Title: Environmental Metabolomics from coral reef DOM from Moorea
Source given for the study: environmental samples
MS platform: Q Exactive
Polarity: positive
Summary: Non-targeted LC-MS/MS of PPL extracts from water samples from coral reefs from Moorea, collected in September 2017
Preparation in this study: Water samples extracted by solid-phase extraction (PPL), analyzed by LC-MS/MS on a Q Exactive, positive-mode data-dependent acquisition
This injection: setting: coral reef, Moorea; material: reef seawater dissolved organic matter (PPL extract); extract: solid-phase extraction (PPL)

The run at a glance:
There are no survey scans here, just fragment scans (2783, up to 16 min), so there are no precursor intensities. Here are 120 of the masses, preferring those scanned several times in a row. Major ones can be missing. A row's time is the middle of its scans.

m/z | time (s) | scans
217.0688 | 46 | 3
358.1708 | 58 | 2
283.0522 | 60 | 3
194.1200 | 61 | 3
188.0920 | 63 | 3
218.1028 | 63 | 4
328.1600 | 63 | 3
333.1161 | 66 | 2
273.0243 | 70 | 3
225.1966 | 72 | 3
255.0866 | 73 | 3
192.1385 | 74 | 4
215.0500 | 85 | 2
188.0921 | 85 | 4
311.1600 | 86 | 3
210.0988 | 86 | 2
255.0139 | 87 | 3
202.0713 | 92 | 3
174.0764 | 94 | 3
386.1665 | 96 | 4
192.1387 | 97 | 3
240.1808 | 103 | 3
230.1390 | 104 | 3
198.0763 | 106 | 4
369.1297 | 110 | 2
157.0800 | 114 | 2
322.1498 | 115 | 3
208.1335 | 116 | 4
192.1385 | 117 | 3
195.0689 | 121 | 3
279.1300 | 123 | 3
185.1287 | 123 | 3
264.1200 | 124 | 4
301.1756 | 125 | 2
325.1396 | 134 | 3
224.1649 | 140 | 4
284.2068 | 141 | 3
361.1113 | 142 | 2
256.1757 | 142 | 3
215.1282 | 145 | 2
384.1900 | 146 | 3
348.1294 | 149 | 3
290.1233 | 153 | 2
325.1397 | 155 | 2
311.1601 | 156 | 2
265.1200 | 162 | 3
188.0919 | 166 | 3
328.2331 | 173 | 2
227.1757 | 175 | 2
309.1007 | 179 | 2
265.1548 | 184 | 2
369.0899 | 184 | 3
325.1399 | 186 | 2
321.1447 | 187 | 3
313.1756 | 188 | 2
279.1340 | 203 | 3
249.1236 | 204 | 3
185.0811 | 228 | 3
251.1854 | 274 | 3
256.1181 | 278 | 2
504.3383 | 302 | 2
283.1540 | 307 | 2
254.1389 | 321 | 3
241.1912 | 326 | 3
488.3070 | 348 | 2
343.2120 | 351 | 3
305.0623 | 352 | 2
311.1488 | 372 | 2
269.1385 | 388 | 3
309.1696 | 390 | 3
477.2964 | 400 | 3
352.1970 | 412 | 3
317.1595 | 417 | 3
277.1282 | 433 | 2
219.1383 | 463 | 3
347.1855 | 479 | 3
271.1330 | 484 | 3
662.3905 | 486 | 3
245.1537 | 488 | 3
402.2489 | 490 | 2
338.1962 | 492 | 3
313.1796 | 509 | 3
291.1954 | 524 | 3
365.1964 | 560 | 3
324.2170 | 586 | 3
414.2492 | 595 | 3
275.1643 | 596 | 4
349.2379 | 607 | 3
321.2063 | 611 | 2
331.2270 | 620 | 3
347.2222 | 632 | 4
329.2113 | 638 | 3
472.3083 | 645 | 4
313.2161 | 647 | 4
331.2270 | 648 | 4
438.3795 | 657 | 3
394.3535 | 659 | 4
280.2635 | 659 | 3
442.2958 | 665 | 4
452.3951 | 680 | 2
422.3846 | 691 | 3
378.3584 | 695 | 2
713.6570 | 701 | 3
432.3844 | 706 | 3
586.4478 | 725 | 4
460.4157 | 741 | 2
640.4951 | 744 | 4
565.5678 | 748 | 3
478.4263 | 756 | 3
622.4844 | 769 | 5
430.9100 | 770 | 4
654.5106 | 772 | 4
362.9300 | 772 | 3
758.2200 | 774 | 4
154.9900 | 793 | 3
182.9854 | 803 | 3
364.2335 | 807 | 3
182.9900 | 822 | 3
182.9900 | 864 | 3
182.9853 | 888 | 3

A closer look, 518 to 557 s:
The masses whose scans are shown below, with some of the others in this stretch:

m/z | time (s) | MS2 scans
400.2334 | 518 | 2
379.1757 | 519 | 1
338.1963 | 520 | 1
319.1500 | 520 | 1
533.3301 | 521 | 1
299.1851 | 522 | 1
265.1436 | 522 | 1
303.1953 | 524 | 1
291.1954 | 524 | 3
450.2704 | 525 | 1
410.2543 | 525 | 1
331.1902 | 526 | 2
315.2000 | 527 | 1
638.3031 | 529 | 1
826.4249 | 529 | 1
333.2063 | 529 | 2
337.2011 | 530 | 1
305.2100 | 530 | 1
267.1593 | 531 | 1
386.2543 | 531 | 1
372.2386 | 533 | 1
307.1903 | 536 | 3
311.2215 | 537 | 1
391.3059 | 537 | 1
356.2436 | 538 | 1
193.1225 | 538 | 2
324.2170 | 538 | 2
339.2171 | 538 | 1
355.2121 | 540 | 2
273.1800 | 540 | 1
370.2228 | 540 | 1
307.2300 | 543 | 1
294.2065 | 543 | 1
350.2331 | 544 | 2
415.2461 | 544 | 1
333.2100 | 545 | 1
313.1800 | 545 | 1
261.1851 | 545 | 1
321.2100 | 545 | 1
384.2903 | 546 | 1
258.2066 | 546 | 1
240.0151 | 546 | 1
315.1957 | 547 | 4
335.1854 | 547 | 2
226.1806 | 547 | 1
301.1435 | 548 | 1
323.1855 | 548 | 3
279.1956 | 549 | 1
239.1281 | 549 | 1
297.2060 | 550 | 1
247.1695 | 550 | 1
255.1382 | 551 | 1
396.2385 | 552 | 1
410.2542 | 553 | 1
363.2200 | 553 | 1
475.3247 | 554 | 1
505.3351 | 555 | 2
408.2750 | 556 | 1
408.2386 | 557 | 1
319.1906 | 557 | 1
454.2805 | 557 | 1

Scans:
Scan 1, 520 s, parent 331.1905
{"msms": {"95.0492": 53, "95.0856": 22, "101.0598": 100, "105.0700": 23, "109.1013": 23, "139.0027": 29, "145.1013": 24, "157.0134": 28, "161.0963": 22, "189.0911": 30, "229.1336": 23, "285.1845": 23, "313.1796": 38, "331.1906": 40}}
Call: Ion formula C20H27O4+; adduct and structure open. (p = 1.00).
Annotated peaks:
- 95.0492 C6H7O+
- 95.0856 C7H11+
- 101.0598 C5H9O2+
- 105.0700 C8H9+
- 109.1013 C8H13+
- 161.0963 C11H13O+ (loss of C9H14O3)
- 189.0911 C12H13O2+ (loss of C8H14O2)
- 285.1845 C19H25O2+ (loss of CH2O2)
- 313.1796 C20H25O3+ (loss of H2O)
- 331.1906 precursor

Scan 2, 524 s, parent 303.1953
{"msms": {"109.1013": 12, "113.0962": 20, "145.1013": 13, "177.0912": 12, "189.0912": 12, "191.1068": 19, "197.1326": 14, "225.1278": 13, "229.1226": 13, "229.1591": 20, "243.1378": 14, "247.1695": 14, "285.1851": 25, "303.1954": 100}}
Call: Ion formula C19H27O3+; adduct and structure open. (p = 0.99).
Annotated peaks:
- 109.1013 C8H13+ (loss of C11H14O3)
- 113.0962 C7H13O+ (loss of C12H14O2)
- 177.0912 C11H13O2+ (loss of C8H14O)
- 189.0912 C12H13O2+ (loss of C7H14O)
- 191.1068 C12H15O2+ (loss of C7H12O)
- 197.1326 C15H17+ (loss of C4H10O3)
- 225.1278 C16H17O+
- 229.1226 C15H17O2+ (loss of C4H10O)
- 229.1591 C16H21O+ (loss of C3H6O2)
- 243.1378 C16H19O2+ (loss of C3H8O)
- 247.1695 C16H23O2+ (loss of C3H4O)
- 285.1851 C19H25O2+ (loss of H2O)
- 303.1954 precursor

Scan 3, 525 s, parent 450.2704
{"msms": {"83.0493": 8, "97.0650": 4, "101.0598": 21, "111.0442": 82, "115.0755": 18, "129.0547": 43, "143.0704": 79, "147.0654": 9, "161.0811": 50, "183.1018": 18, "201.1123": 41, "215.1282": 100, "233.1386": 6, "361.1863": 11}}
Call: Ion C21H40NO9+, likely [M+NH4]+ of C21H36O9; structure open. (p = 0.98).
Annotated peaks:
- 83.0493 C5H7O+
- 97.0650 C6H9O+
- 101.0598 C5H9O2+
- 111.0442 C6H7O2+
- 115.0755 C6H11O2+
- 129.0547 C6H9O3+
- 143.0704 C7H11O3+
- 147.0654 C6H11O4+
- 161.0811 C7H13O4+
- 183.1018 C10H15O3+
- 201.1123 C10H17O4+
- 215.1282 C11H19O4+
- 233.1386 C11H21O5+
- 361.1863 C17H29O8+ (loss of C4H11NO)

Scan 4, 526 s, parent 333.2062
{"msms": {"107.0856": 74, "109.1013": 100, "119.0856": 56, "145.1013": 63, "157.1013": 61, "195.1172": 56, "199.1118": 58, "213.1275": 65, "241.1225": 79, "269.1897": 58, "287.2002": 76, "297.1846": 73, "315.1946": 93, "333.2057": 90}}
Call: Ion formula C20H29O4+; adduct and structure open. (p = 1.00).
Annotated peaks:
- 107.0856 C8H11+
- 109.1013 C8H13+
- 119.0856 C9H11+
- 157.1013 C12H13+ (loss of C8H16O4)
- 199.1118 C14H15O+ (loss of C6H14O3)
- 213.1275 C15H17O+ (loss of C5H12O3)
- 269.1897 C19H25O+ (loss of CH2O2 + H2O)
- 287.2002 C19H27O2+ (loss of CH2O2)
- 297.1846 C20H25O2+ (loss of 2 H2O)
- 333.2057 precursor

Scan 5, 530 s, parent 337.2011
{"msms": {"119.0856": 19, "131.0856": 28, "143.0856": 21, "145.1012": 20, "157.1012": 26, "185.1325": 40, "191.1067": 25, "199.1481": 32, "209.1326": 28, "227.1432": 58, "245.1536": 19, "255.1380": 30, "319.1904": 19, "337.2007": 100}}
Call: Ion formula C19H29O5+; adduct and structure open. (p = 1.00).
Annotated peaks:
- 119.0856 C9H11+
- 143.0856 C11H11+ (loss of C8H18O5)
- 157.1012 C12H13+ (loss of C7H16O5)
- 185.1325 C14H17+ (loss of C5H12O5)
- 191.1067 C12H15O2+ (loss of C7H14O3)
- 199.1481 C15H19+ (loss of C4H10O5)
- 209.1326 C16H17+
- 227.1432 C16H19O+
- 245.1536 C16H21O2+ (loss of C3H8O3)
- 255.1380 C17H19O2+
- 319.1904 C19H27O4+ (loss of H2O)
- 337.2007 precursor

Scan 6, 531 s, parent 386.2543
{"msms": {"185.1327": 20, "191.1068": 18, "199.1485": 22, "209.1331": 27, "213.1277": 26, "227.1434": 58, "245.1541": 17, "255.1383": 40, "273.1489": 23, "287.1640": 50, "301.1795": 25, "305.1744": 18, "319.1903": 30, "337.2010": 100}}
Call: Ion C20H36NO6+, likely [M+NH4]+ of C20H32O6; structure open. (p = 0.99).
Annotated peaks:
- 185.1327 C14H17+
- 191.1068 C12H15O2+
- 199.1485 C15H19+
- 209.1331 C16H17+
- 255.1383 C17H19O2+
- 273.1489 C17H21O3+
- 287.1640 C18H23O3+
- 301.1795 C19H25O3+
- 305.1744 C18H25O4+
- 319.1903 C19H27O4+
- 337.2010 C19H29O5+

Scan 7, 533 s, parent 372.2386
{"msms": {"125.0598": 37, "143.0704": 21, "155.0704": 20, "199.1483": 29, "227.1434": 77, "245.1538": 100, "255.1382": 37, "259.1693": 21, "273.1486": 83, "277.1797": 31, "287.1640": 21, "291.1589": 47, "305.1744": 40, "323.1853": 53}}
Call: Best ion formula, uncertain: C19H34NO6+. (p = 0.81).
Annotated peaks:
- 125.0598 C7H9O2+
- 143.0704 C7H11O3+
- 155.0704 C8H11O3+
- 199.1483 C15H19+
- 227.1434 C16H19O+
- 245.1538 C16H21O2+
- 255.1382 C17H19O2+
- 259.1693 C17H23O2+
- 273.1486 C17H21O3+
- 277.1797 C17H25O3+
- 287.1640 C18H23O3+
- 291.1589 C17H23O4+
- 305.1744 C18H25O4+
- 323.1853 C18H27O5+
Candidates for C19H30O6 [M+NH4]+, with the chance of each:
- Pestalotiopsin C, COC1C=C(C)CC(OC(C)=O)C23OC(O)C(C1OC)C2CC3(C)C, p=16%
- COC1OC(OC)C2(O)C1=CC(OC(C)=O)C1C(C)(C)CCCC12C, p=4%
- Pestalotiopsin J, COC1C=C(C)CC(OC(C)=O)C23OC(OC)C(C1O)C2CC3(C)C, p=4%
- something else, p=76%

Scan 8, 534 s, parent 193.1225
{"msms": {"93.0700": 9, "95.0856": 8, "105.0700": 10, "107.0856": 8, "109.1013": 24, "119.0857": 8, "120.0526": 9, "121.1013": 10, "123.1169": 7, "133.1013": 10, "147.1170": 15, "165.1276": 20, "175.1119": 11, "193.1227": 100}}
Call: Ion formula C12H17O2+; adduct and structure open. (p = 1.00).
Annotated peaks:
- 93.0700 C7H9+ (loss of C5H8O2)
- 95.0856 C7H11+ (loss of C5H6O2)
- 105.0700 C8H9+ (loss of C4H8O2)
- 107.0856 C8H11+ (loss of C4H6O2)
- 109.1013 C8H13+ (loss of C4H4O2)
- 119.0857 C9H11+ (loss of C3H6O2)
- 121.1013 C9H13+ (loss of C3H4O2)
- 123.1169 C9H15+ (loss of C3H2O2)
- 133.1013 C10H13+ (loss of C2H4O2)
- 147.1170 C11H15+ (loss of CH2O2)
- 165.1276 C11H17O+ (loss of CO)
- 175.1119 C12H15O+ (loss of H2O)
- 193.1227 precursor

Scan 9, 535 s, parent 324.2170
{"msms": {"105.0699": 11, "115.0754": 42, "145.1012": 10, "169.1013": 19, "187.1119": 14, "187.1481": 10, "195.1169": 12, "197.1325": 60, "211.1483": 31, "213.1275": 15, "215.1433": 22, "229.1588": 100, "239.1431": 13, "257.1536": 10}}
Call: Ion formula C18H30NO4+; adduct and structure open. (p = 1.00).
Annotated peaks:
- 105.0699 C8H9+
- 115.0754 C6H11O2+
- 169.1013 C13H13+
- 187.1481 C14H19+ (loss of C4H11NO4)
- 195.1169 C15H15+
- 197.1325 C15H17+
- 211.1483 C16H19+
- 213.1275 C15H17O+
- 215.1433 C15H19O+
- 229.1588 C16H21O+
- 239.1431 C17H19O+
- 257.1536 C17H21O2+

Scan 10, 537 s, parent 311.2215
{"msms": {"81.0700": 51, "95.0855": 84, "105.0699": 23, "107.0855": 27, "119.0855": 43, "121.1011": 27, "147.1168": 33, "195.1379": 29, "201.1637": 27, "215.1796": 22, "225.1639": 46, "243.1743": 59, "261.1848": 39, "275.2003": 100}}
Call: Ion formula C18H31O4+; adduct and structure open. (p = 0.91).
Annotated peaks:
- 81.0700 C6H9+
- 95.0855 C7H11+
- 105.0699 C8H9+
- 107.0855 C8H11+
- 119.0855 C9H11+ (loss of C9H20O4)
- 121.1011 C9H13+ (loss of C9H18O4)
- 147.1168 C11H15+ (loss of C7H16O4)
- 195.1379 C12H19O2+ (loss of C6H12O2)
- 201.1637 C15H21+
- 215.1796 C16H23+
- 225.1639 C17H21+
- 243.1743 C17H23O+
- 261.1848 C17H25O2+
- 275.2003 C18H27O2+ (loss of 2 H2O)

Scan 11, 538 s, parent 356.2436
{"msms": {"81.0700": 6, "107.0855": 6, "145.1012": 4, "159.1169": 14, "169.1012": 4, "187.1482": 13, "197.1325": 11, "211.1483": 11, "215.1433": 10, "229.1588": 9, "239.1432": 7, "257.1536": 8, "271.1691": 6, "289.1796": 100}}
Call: Ion C19H34NO5+, likely [M+NH4]+ of C19H30O5; structure open. (p = 0.99).
Annotated peaks:
- 81.0700 C6H9+
- 107.0855 C8H11+
- 159.1169 C12H15+
- 187.1482 C14H19+
- 211.1483 C16H19+
- 229.1588 C16H21O+
- 239.1432 C17H19O+
- 257.1536 C17H21O2+
- 271.1691 C18H23O2+
- 289.1796 C18H25O3+

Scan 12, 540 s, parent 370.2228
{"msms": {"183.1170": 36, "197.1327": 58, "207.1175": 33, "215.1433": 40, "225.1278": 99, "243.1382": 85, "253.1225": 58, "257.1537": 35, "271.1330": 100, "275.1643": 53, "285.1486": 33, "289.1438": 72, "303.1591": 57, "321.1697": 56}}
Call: Ion C19H32NO6+, likely [M+NH4]+ of C19H28O6; structure open. (p = 0.96).
Annotated peaks:
- 183.1170 C14H15+
- 197.1327 C15H17+
- 207.1175 C16H15+
- 225.1278 C16H17O+
- 243.1382 C16H19O2+
- 253.1225 C17H17O2+
- 257.1537 C17H21O2+
- 271.1330 C17H19O3+
- 275.1643 C17H23O3+
- 285.1486 C18H21O3+
- 289.1438 C17H21O4+
- 303.1591 C18H23O4+
- 321.1697 C18H25O5+

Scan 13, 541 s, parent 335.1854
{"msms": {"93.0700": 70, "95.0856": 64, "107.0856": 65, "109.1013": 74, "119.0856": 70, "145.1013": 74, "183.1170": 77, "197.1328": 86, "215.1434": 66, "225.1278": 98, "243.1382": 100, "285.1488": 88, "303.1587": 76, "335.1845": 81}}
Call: Ion formula C19H27O5+; adduct and structure open. (p = 1.00).
Annotated peaks:
- 93.0700 C7H9+
- 95.0856 C7H11+
- 107.0856 C8H11+
- 109.1013 C8H13+
- 119.0856 C9H11+
- 183.1170 C14H15+ (loss of C5H12O5)
- 197.1328 C15H17+ (loss of C4H10O5)
- 215.1434 C15H19O+ (loss of C4H8O4)
- 225.1278 C16H17O+
- 243.1382 C16H19O2+ (loss of C3H8O3)
- 285.1488 C18H21O3+
- 303.1587 C18H23O4+ (loss of CH4O)
- 335.1845 precursor

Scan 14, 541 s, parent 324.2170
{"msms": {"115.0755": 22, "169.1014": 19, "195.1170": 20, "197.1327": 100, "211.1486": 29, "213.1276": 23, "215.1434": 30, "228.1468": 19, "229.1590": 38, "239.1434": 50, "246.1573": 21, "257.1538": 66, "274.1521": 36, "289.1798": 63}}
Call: Ion C18H30NO4+, likely [M+NH4]+ of C18H26O4; structure open. (p = 0.94).
Annotated peaks:
- 115.0755 C6H11O2+
- 169.1014 C13H13+
- 195.1170 C15H15+
- 197.1327 C15H17+
- 211.1486 C16H19+
- 213.1276 C15H17O+
- 215.1434 C15H19O+
- 229.1590 C16H21O+
- 239.1434 C17H19O+
- 257.1538 C17H21O2+
- 289.1798 C18H25O3+ (loss of H2O + NH3)

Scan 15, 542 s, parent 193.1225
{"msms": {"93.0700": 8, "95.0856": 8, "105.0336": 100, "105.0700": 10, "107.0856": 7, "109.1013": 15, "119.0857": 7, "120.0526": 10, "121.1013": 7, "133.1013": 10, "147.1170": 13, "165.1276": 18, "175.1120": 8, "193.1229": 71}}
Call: Ion formula C12H17O2+; adduct and structure open. (p = 1.00).
Annotated peaks:
- 93.0700 C7H9+ (loss of C5H8O2)
- 95.0856 C7H11+ (loss of C5H6O2)
- 105.0336 C7H5O+ (loss of C5H12O)
- 105.0700 C8H9+ (loss of C4H8O2)
- 107.0856 C8H11+ (loss of C4H6O2)
- 109.1013 C8H13+ (loss of C4H4O2)
- 119.0857 C9H11+ (loss of C3H6O2)
- 121.1013 C9H13+ (loss of C3H4O2)
- 133.1013 C10H13+ (loss of C2H4O2)
- 147.1170 C11H15+ (loss of CH2O2)
- 165.1276 C11H17O+ (loss of CO)
- 175.1120 C12H15O+ (loss of H2O)
- 193.1229 precursor

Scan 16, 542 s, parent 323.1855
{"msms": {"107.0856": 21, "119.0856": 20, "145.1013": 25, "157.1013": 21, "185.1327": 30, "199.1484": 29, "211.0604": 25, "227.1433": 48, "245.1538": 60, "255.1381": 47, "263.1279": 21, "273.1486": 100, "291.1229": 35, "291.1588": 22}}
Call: Ion C18H27O5+, likely [M+H]+ of C18H26O5; structure open. (p = 0.89).
Annotated peaks:
- 107.0856 C8H11+
- 119.0856 C9H11+
- 157.1013 C12H13+ (loss of C6H14O5)
- 185.1327 C14H17+ (loss of C4H10O5)
- 199.1484 C15H19+ (loss of C3H8O5)
- 211.0604 C10H11O5+ (loss of C8H16)
- 227.1433 C16H19O+
- 245.1538 C16H21O2+ (loss of C2H6O3)
- 255.1381 C17H19O2+
- 263.1279 C15H19O4+ (loss of C3H8O)
- 273.1486 C17H21O3+
- 291.1588 C17H23O4+ (loss of CH4O)

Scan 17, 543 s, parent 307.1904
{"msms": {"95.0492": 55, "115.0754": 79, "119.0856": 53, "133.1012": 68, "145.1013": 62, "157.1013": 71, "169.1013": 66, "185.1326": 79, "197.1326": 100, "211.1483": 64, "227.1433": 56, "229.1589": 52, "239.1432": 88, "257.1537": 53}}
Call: Ion formula C18H27O4+; adduct and structure open. (p = 0.93).
Annotated peaks:
- 95.0492 C6H7O+
- 115.0754 C6H11O2+ (loss of C12H16O2)
- 119.0856 C9H11+ (loss of C9H16O4)
- 133.1012 C10H13+ (loss of C8H14O4)
- 157.1013 C12H13+ (loss of C6H14O4)
- 185.1326 C14H17+ (loss of C4H10O4)
- 197.1326 C15H17+
- 211.1483 C16H19+
- 227.1433 C16H19O+
- 229.1589 C16H21O+ (loss of C2H6O3)
- 239.1432 C17H19O+
- 257.1537 C17H21O2+

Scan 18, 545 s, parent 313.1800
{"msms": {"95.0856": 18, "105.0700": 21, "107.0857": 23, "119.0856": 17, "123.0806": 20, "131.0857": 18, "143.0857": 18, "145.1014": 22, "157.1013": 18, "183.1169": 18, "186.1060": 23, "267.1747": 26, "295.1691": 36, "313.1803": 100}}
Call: Ion formula C20H25O3+; adduct and structure open. (p = 0.99).
Annotated peaks:
- 95.0856 C7H11+
- 105.0700 C8H9+
- 107.0857 C8H11+
- 119.0856 C9H11+ (loss of C11H14O3)
- 123.0806 C8H11O+ (loss of C12H14O2)
- 143.0857 C11H11+ (loss of C9H14O3)
- 157.1013 C12H13+ (loss of C8H12O3)
- 183.1169 C14H15+ (loss of C6H10O3)
- 267.1747 C19H23O+ (loss of CH2O2)
- 295.1691 C20H23O2+ (loss of H2O)
- 313.1803 precursor

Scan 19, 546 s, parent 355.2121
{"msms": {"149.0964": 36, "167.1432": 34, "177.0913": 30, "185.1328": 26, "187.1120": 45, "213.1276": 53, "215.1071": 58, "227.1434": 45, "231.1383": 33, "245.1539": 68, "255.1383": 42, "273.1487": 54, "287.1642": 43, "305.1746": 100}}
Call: Best ion formula, uncertain: C19H31O6+. (p = 0.57).
Annotated peaks:
- 149.0964 C10H13O+
- 167.1432 C11H19O+ (loss of C8H12O5)
- 177.0913 C11H13O2+ (loss of C8H18O4)
- 185.1328 C14H17+
- 187.1120 C13H15O+
- 227.1434 C16H19O+
- 245.1539 C16H21O2+
- 255.1383 C17H19O2+
- 273.1487 C17H21O3+
- 287.1642 C18H23O3+
- 305.1746 C18H25O4+

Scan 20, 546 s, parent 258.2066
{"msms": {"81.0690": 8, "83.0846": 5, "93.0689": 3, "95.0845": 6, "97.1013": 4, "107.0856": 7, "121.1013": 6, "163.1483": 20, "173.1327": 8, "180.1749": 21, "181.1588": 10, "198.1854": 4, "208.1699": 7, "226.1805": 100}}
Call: Ion C14H28NO3+, likely [M+H]+ of C14H27NO3; structure open. (p = 0.99). Class: Fatty Acyls.
Annotated peaks:
- 81.0690 C6H9+ (loss of C8H19NO3)
- 97.1013 C7H13+ (loss of C7H15NO3)
- 107.0856 C8H11+
- 121.1013 C9H13+
- 163.1483 C12H19+
- 173.1327 C13H17+
- 180.1749 C12H22N+ (loss of C2H6O3)
- 181.1588 C12H21O+ (loss of C2H7NO2)
- 198.1854 C12H24NO+ (loss of C2H4O2)
- 208.1699 C13H22NO+
- 226.1805 C13H24NO2+ (loss of CH4O)
Candidates for C14H27NO3 [M+H]+, with the chance of each:
- COC(=O)CCCCCCCCCCCC(N)=O (in silico), p=9%
- 14-amino-14-oxotetradecanoic acid, NC(=O)CCCCCCCCCCCCC(=O)O (in silico), p=3%
- something else, p=88%

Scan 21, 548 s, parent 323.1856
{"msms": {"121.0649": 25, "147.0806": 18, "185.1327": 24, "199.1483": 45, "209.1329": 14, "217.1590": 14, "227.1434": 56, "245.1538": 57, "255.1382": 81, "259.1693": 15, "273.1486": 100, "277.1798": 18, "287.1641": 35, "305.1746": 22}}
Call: Ion C18H27O5+, likely [M+H]+ of C18H26O5; structure open. (p = 0.87).
Annotated peaks:
- 121.0649 C8H9O+
- 147.0806 C10H11O+ (loss of C8H16O4)
- 185.1327 C14H17+ (loss of C4H10O5)
- 199.1483 C15H19+ (loss of C3H8O5)
- 209.1329 C16H17+
- 217.1590 C15H21O+ (loss of C3H6O4)
- 227.1434 C16H19O+
- 245.1538 C16H21O2+ (loss of C2H6O3)
- 255.1382 C17H19O2+
- 259.1693 C17H23O2+ (loss of CH2O2 + H2O)
- 273.1486 C17H21O3+
- 277.1798 C17H25O3+ (loss of CH2O2)
- 287.1641 C18H23O3+ (loss of 2 H2O)
- 305.1746 C18H25O4+ (loss of H2O)

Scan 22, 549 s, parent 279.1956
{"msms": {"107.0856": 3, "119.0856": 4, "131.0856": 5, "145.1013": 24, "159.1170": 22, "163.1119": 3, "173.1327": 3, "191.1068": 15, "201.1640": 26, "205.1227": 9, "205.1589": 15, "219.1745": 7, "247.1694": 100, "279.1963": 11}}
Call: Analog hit: Methyl jasmonate | CCC=CCC1C(=O)CCC1CC(=O)OC | [M+H]+ | delta +54.0470 | +C4H6. 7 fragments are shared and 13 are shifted. Ion C17H27O3+, neutral C17H26O3. The scaffold is a hypothesis.
Annotated peaks:
- 107.0856 C8H11+ (loss of C9H16O3)
- 119.0856 C9H11+ (loss of C8H16O3)
- 159.1170 C12H15+ (loss of C5H12O3)
- 163.1119 C11H15O+ (loss of C6H12O2)
- 173.1327 C13H17+ (loss of C4H10O3)
- 191.1068 C12H15O2+ (loss of C5H12O)
- 201.1640 C15H21+ (loss of C2H6O3)
- 205.1227 C13H17O2+ (loss of C4H10O)
- 205.1589 C14H21O+ (loss of C3H6O2)
- 219.1745 C15H23O+ (loss of C2H4O2)
- 247.1694 C16H23O2+ (loss of CH4O)
- 279.1963 precursor

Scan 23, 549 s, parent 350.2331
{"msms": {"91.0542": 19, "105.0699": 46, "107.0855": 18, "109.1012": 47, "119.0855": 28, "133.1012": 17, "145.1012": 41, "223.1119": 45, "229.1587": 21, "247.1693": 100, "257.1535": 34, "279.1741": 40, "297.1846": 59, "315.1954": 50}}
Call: Ion C20H32NO4+, likely [M+NH4]+ of C20H28O4; structure open. (p = 0.99).
Annotated peaks:
- 91.0542 C7H7+
- 105.0699 C8H9+
- 107.0855 C8H11+
- 109.1012 C8H13+
- 119.0855 C9H11+
- 133.1012 C10H13+
- 229.1587 C16H21O+ (loss of C4H11NO3)
- 247.1693 C16H23O2+ (loss of C4H9NO2)
- 257.1535 C17H21O2+
- 279.1741 C20H23O+
- 297.1846 C20H25O2+ (loss of 2 H2O + NH3)
- 315.1954 C20H27O3+ (loss of H2O + NH3)

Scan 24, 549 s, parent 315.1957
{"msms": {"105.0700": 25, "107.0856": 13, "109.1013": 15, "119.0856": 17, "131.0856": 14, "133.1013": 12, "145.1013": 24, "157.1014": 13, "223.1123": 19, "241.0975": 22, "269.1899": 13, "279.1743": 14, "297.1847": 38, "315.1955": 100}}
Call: Elutes with scan 23, and the two masses fit one molecule, C20H28O4, as [M+NH4]+ there and [M+H-H2O]+ here. The ion is then C20H27O3+.
Annotated peaks:
- 105.0700 C8H9+
- 107.0856 C8H11+
- 109.1013 C8H13+
- 119.0856 C9H11+ (loss of C11H16O3)
- 133.1013 C10H13+ (loss of C10H14O3)
- 157.1014 C12H13+ (loss of C8H14O3)
- 269.1899 C19H25O+ (loss of CH2O2)
- 279.1743 C20H23O+ (loss of 2 H2O)
- 297.1847 C20H25O2+ (loss of H2O)
- 315.1955 precursor

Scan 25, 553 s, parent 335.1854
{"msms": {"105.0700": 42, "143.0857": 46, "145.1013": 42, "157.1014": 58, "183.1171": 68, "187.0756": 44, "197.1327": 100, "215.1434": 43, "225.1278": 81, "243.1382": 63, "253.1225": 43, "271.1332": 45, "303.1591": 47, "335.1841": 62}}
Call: Ion formula C19H27O5+; adduct and structure open. (p = 1.00).
Annotated peaks:
- 105.0700 C8H9+
- 143.0857 C11H11+ (loss of C8H16O5)
- 157.1014 C12H13+ (loss of C7H14O5)
- 183.1171 C14H15+ (loss of C5H12O5)
- 187.0756 C12H11O2+ (loss of C7H16O3)
- 197.1327 C15H17+ (loss of C4H10O5)
- 215.1434 C15H19O+ (loss of C4H8O4)
- 225.1278 C16H17O+
- 243.1382 C16H19O2+ (loss of C3H8O3)
- 253.1225 C17H17O2+
- 271.1332 C17H19O3+
- 303.1591 C18H23O4+ (loss of CH4O)
- 335.1841 precursor

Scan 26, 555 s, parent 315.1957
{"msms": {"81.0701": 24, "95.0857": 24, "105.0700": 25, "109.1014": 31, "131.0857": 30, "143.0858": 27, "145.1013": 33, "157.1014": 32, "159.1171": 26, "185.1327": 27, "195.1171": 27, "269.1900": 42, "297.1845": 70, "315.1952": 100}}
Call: Comes out with scan 23, and together they fit one molecule, C20H28O4, as [M+NH4]+ there and [M+H-H2O]+ here. The ion is then C20H27O3+.
Annotated peaks:
- 81.0701 C6H9+
- 95.0857 C7H11+
- 105.0700 C8H9+
- 109.1014 C8H13+
- 143.0858 C11H11+ (loss of C9H16O3)
- 157.1014 C12H13+ (loss of C8H14O3)
- 159.1171 C12H15+ (loss of C8H12O3)
- 185.1327 C14H17+ (loss of C6H10O3)
- 195.1171 C15H15+ (loss of C5H12O3)
- 269.1900 C19H25O+ (loss of CH2O2)
- 297.1845 C20H25O2+ (loss of H2O)
- 315.1952 precursor

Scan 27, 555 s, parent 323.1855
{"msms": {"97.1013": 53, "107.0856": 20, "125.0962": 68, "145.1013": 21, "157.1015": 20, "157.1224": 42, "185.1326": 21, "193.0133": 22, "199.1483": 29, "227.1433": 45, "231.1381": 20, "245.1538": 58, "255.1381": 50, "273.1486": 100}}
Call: Ion C18H27O5+, likely [M+H]+ of C18H26O5; structure open. (p = 0.86).
Annotated peaks:
- 97.1013 C7H13+
- 107.0856 C8H11+
- 125.0962 C8H13O+ (loss of C10H14O4)
- 157.1015 C12H13+ (loss of C6H14O5)
- 157.1224 C9H17O2+ (loss of C9H10O3)
- 185.1326 C14H17+ (loss of C4H10O5)
- 199.1483 C15H19+ (loss of C3H8O5)
- 227.1433 C16H19O+
- 231.1381 C15H19O2+ (loss of C3H8O3)
- 245.1538 C16H21O2+ (loss of C2H6O3)
- 255.1381 C17H19O2+
- 273.1486 C17H21O3+

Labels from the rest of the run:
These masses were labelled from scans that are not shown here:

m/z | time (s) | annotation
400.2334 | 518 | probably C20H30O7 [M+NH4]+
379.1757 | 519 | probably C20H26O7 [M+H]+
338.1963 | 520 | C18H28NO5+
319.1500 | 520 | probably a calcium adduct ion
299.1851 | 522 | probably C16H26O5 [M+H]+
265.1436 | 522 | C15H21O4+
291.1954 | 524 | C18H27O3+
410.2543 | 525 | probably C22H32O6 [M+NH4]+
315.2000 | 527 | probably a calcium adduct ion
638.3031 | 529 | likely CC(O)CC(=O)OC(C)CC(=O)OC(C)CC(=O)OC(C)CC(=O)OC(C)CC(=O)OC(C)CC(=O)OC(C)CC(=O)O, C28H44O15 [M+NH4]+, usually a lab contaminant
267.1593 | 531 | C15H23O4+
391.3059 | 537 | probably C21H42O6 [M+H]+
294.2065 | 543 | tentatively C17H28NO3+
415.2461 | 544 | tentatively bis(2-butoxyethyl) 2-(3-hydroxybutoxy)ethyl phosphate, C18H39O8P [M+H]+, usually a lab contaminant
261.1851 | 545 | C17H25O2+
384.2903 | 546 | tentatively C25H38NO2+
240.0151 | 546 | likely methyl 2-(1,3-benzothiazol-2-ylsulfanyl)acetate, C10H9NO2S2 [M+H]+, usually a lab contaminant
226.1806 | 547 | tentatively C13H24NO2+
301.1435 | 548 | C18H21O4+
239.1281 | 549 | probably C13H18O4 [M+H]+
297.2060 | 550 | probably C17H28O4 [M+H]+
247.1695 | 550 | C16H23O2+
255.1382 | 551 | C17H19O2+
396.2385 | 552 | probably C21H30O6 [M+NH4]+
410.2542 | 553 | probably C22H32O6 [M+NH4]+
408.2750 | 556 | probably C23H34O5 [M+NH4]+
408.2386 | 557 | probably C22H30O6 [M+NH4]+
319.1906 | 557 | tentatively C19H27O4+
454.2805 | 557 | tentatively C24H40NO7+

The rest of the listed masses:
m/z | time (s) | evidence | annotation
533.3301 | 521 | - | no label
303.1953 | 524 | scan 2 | C19H27O3+
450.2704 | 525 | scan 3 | probably C21H36O9 [M+NH4]+
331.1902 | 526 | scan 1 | C20H27O4+
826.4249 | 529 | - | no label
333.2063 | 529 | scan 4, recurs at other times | C20H29O4+ (perhaps background, or a peak's tail)
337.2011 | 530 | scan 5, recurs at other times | C19H29O5+ (perhaps background, or a peak's tail)
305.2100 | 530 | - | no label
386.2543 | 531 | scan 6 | probably C20H32O6 [M+NH4]+
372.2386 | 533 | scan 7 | tentatively C19H34NO6+
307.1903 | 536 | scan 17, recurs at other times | C18H27O4+ (perhaps background, or a peak's tail)
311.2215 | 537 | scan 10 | C18H31O4+
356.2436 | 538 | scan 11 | probably C19H30O5 [M+NH4]+
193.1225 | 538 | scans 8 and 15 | C12H17O2+
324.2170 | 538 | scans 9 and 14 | probably C18H26O4 [M+NH4]+
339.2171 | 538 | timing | probably [M+H]+ of the molecule that gives 356.2436 (C19H30O5)
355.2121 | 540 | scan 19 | tentatively C19H31O6+
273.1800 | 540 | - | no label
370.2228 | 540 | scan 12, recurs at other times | probably C19H28O6 [M+NH4]+ (perhaps background, or a peak's tail)
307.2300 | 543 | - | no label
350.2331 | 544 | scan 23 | probably C20H28O4 [M+NH4]+
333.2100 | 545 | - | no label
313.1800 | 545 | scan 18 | C20H25O3+
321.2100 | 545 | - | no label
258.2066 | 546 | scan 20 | probably C14H27NO3 [M+H]+
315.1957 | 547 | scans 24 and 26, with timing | probably [M+H-H2O]+ of the molecule that gives 350.2331 (C20H28O4)
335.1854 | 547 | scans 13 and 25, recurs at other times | C19H27O5+ (perhaps background, or a peak's tail)
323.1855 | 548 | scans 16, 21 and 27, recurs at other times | probably C18H26O5 [M+H]+ (perhaps background, or a peak's tail)
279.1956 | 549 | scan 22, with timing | probably [M+H-H2O]+ of the molecule that gives 297.2060 (C17H28O4)
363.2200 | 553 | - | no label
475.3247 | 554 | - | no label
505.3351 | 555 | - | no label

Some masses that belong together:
- At 538 s, 2 masses probably come from one molecule, C19H30O5: 356.2436 [M+NH4]+ and 339.2171 [M+H]+.
- At 544 s, 2 masses probably come from one molecule, C20H28O4: 350.2331 [M+NH4]+ and 315.1957 [M+H-H2O]+.
- At 550 s, 2 masses probably come from one molecule, C17H28O4: 297.2060 [M+H]+ and 279.1956 [M+H-H2O]+.